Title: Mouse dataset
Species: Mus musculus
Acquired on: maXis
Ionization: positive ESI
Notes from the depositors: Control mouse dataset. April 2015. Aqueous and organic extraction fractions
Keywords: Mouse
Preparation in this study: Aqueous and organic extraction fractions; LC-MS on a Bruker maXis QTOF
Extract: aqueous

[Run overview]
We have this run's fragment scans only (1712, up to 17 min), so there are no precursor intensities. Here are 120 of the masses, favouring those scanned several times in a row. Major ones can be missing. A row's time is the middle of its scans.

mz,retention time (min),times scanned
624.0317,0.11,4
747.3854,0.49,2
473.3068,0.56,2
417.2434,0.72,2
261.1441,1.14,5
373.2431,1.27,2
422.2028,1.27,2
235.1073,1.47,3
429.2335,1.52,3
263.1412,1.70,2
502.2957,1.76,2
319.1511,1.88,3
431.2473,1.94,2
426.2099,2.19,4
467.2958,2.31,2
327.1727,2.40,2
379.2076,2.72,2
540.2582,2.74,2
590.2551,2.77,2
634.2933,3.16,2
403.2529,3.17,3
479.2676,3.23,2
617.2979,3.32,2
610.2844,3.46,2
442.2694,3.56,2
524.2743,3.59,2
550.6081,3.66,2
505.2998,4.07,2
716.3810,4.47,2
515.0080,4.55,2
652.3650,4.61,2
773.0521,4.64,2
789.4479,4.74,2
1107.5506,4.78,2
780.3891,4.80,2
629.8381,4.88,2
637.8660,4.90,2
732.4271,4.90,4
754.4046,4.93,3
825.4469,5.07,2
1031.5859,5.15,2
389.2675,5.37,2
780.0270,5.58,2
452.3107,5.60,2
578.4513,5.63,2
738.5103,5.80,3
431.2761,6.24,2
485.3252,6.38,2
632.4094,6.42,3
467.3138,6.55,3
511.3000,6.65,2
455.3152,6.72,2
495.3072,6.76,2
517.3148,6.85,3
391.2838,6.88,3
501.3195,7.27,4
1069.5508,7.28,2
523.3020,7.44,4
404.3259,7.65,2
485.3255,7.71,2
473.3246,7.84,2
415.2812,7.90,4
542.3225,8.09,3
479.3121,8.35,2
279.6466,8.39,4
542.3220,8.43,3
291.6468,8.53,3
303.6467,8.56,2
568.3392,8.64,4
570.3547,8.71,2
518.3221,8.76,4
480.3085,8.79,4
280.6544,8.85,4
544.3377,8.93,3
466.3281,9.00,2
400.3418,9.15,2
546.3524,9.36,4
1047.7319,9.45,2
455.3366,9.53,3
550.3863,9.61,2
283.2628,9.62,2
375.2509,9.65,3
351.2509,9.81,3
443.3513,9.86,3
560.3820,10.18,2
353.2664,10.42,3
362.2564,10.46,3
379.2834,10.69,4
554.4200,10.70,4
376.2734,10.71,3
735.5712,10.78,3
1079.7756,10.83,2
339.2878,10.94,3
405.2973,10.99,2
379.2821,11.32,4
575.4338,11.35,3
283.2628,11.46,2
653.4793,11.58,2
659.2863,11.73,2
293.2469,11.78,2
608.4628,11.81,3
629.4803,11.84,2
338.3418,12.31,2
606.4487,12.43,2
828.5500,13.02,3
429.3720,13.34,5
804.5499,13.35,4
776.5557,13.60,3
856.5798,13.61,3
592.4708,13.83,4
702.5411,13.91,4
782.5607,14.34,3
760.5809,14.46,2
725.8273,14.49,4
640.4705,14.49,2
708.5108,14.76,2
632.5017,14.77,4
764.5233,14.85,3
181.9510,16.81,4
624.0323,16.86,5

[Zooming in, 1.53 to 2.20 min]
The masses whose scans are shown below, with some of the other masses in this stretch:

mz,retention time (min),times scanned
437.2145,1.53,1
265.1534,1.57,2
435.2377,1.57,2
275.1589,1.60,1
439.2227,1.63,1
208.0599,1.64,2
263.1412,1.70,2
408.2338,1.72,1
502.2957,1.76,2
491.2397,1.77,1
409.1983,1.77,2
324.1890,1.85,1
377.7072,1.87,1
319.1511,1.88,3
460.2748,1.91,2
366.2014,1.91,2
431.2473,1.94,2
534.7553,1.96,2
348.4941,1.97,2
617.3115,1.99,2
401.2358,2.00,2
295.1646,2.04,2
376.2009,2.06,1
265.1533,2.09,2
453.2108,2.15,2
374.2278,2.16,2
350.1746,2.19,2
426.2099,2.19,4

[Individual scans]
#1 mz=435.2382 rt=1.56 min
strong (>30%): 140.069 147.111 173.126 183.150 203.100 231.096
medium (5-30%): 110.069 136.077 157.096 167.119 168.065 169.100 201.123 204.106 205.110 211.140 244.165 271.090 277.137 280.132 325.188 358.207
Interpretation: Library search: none. No formula scored well. By mass alone: 167.119 C9H15N2O+.

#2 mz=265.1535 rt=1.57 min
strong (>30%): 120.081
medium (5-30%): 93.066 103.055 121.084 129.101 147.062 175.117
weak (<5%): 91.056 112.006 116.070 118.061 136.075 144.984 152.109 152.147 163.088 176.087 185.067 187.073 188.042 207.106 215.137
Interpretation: Likely formula C14H20N2O3 ([M+H]+, ion C14H21N2O3+).

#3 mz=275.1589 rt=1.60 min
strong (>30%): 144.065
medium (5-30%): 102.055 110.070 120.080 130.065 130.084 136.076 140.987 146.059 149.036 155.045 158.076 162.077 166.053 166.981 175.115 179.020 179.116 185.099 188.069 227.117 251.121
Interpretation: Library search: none. No formula scored well. By mass alone: 130.065 C9H8N+, 102.055 C4H8NO2+.

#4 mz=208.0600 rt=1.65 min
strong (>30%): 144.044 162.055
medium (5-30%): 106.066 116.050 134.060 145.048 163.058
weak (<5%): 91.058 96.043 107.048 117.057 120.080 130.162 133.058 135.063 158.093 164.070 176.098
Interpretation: Composition C10H10NO4+; not identified further. Likely class: Indoles and derivatives.

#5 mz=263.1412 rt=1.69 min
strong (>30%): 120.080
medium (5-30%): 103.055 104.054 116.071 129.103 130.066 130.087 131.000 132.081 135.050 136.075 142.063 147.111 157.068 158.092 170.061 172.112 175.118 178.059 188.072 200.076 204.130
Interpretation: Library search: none. No formula scored well. By mass alone: 130.087 C6H12NO2+, 129.103 C6H13N2O+, 116.071 C5H10NO2+, 103.055 C8H7+.

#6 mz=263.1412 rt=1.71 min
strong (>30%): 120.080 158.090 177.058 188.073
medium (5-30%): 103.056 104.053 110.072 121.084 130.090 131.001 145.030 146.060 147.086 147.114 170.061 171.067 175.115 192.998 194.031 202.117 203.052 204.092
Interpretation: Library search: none. No formula scored well.

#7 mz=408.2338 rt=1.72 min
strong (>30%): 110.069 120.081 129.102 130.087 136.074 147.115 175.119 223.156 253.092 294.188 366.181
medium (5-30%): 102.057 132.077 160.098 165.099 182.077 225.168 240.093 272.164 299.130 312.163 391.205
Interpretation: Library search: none. No formula scored well. Neutral losses: NH3 to 391.205. By mass alone: 120.081 C8H10N+.

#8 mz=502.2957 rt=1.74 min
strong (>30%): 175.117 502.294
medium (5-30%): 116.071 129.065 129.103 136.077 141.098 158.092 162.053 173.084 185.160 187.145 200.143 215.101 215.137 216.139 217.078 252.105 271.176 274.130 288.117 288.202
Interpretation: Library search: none. No formula scored well. By mass alone: 129.103 C6H13N2O+, 129.065 C5H9N2O2+, 116.071 C5H10NO2+.

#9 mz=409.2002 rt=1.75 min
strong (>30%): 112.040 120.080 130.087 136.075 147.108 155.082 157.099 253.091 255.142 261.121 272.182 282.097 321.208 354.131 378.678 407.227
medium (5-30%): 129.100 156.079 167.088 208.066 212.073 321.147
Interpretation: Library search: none. No formula scored well. By mass alone: 130.087 C6H12NO2+, 112.040 C5H6NO2+.

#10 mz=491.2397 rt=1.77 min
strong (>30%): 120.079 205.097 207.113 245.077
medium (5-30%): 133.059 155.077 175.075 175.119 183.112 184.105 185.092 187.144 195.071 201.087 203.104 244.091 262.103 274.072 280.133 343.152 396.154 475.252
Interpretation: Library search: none. No formula scored well.

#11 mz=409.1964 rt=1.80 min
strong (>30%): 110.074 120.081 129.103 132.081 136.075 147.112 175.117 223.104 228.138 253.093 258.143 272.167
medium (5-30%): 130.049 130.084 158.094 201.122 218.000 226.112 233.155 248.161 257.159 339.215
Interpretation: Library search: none. No formula scored well. By mass alone: 147.112 C6H15N2O2+, 132.081 C9H10N+, 129.103 C6H13N2O+, 120.081 C8H10N+.

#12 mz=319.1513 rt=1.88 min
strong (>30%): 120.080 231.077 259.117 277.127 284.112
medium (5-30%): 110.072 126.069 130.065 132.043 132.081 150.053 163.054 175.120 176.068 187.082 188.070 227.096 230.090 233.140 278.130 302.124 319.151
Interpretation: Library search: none. No formula scored well. Neutral losses: NH3 to 302.124. By mass alone: 132.081 C9H10N+, 130.065 C9H8N+.

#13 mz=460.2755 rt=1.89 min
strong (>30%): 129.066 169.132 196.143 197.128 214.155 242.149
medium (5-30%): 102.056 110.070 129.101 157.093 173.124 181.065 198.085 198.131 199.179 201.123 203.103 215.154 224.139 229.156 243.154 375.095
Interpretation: Likely formula C20H37N5O7 ([M+H]+, ion C20H38N5O7+). This scan alone may not settle the call.

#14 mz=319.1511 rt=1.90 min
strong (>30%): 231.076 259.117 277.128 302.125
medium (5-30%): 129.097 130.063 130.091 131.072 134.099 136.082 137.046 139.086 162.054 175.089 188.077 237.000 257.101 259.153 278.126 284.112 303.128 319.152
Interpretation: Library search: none. No formula scored well. Neutral losses: NH3 to 302.125.

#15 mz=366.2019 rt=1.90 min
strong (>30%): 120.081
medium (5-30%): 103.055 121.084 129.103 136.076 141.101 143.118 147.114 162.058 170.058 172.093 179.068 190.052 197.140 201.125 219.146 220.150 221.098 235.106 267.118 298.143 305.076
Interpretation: Ion formula probably C18H28N3O5+.
Ranked candidates for C18H27N3O5 [M+H]+:
  Phe-Val-Thr, CC(C)C(NC(=O)C(N)Cc1ccccc1)C(=O)NC(C(=O)O)C(C)O 0.23
  Phe-Thr-Val, CC(C)C(NC(=O)C(NC(=O)C(N)Cc1ccccc1)C(C)O)C(=O)O 0.08
  Phe-Ser-Ile, CCC(C)C(NC(=O)C(CO)NC(=O)C(N)Cc1ccccc1)C(=O)O 0.03
  other 0.66

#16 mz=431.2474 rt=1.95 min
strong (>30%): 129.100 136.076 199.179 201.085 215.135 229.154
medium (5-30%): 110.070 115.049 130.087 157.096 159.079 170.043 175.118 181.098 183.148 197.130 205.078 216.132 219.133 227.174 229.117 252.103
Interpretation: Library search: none. No formula scored well. By mass alone: 130.087 C6H12NO2+, 115.049 C4H7N2O2+.

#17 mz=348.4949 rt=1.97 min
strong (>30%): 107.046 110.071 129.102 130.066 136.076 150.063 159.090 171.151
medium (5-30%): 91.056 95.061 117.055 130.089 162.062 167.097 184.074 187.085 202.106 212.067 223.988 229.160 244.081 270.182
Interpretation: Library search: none. No formula scored well. By mass alone: 136.076 C8H10NO+, 130.066 C9H8N+, 117.055 C5H9O3+, 110.071 C5H8N3+, 95.061 C5H7N2+.

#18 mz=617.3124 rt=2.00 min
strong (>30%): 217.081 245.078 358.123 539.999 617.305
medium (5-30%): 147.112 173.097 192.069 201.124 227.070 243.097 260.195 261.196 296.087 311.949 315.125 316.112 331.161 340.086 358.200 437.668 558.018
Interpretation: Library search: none. No formula scored well. By mass alone: 147.112 C6H15N2O2+.

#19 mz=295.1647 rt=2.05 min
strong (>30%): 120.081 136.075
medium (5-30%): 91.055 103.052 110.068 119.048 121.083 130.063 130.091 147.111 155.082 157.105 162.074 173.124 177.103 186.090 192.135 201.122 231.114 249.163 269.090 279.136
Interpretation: Likely H-Tyr-Leu-OH, CC(C)CC(NC(=O)C(N)Cc1ccc(O)cc1)C(=O)O or a close isomer (C15H22N2O4, [M+H]+). Likely class: Carboxylic acids and derivatives.
Ranked candidates for C15H22N2O4 [M+H]+:
  H-Tyr-Leu-OH, CC(C)CC(NC(=O)C(N)Cc1ccc(O)cc1)C(=O)O 0.10
  H-Tyr-Ile-OH, CCC(C)C(NC(=O)C(N)Cc1ccc(O)cc1)C(=O)O 0.10
  H-Leu-Tyr-OH, CC(C)CC(N)C(=O)NC(Cc1ccc(O)cc1)C(=O)O 0.05
  other 0.75

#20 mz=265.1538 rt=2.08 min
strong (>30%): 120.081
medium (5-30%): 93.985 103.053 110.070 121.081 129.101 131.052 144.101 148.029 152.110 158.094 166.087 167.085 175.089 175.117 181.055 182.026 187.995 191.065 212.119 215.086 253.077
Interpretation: Likely formula C14H20N2O3 ([M+H]+, ion C14H21N2O3+).

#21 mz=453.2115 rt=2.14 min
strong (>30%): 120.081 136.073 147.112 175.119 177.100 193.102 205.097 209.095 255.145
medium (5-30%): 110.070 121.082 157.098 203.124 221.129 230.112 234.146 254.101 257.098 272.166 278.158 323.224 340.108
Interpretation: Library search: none. No formula scored well. By mass alone: 147.112 C6H15N2O2+, 120.081 C8H10N+.

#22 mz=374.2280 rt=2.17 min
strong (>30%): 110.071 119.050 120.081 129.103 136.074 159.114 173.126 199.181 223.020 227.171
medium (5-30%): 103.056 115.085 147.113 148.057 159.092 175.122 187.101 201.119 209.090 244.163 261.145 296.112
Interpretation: Likely formula C17H31N3O6 ([M+H]+, ion C17H32N3O6+). This scan alone may not settle the call.
Ranked candidates for C17H31N3O6 [M+H]+:
  Leu-Leu-Glu, CC(C)CC(N)C(=O)NC(CC(C)C)C(=O)NC(CCC(=O)O)C(=O)O 0.08
  Ile-Leu-Glu, CCC(C)C(N)C(=O)NC(CC(C)C)C(=O)NC(CCC(=O)O)C(=O)O 0.05
  Leu-Ile-Glu, CCC(C)C(NC(=O)C(N)CC(C)C)C(=O)NC(CCC(=O)O)C(=O)O 0.03
  Ile-Ile-Glu, CCC(C)C(N)C(=O)NC(C(=O)NC(CCC(=O)O)C(=O)O)C(C)CC 0.03
  other 0.81

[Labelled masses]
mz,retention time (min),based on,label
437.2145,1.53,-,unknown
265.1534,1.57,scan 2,probably C14H20N2O3 [M+H]+
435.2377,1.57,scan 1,unknown
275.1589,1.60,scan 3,unknown
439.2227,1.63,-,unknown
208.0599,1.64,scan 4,C10H10NO4+
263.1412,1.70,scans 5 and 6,unknown
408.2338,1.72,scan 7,unknown
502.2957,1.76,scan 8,unknown
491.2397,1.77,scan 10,unknown
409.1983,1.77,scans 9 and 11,unknown
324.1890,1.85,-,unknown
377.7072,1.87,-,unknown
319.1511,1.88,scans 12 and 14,unknown
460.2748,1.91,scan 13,probably C20H37N5O7 [M+H]+
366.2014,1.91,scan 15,tentatively C18H28N3O5+
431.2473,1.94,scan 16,unknown
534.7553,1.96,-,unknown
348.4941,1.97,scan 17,unknown
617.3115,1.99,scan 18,unknown
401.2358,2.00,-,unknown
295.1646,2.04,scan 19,"likely H-Tyr-Leu-OH or an isomer, C15H22N2O4 [M+H]+"
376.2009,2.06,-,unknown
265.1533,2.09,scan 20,probably C14H20N2O3 [M+H]+
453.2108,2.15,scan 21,unknown
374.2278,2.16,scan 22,probably C17H31N3O6 [M+H]+
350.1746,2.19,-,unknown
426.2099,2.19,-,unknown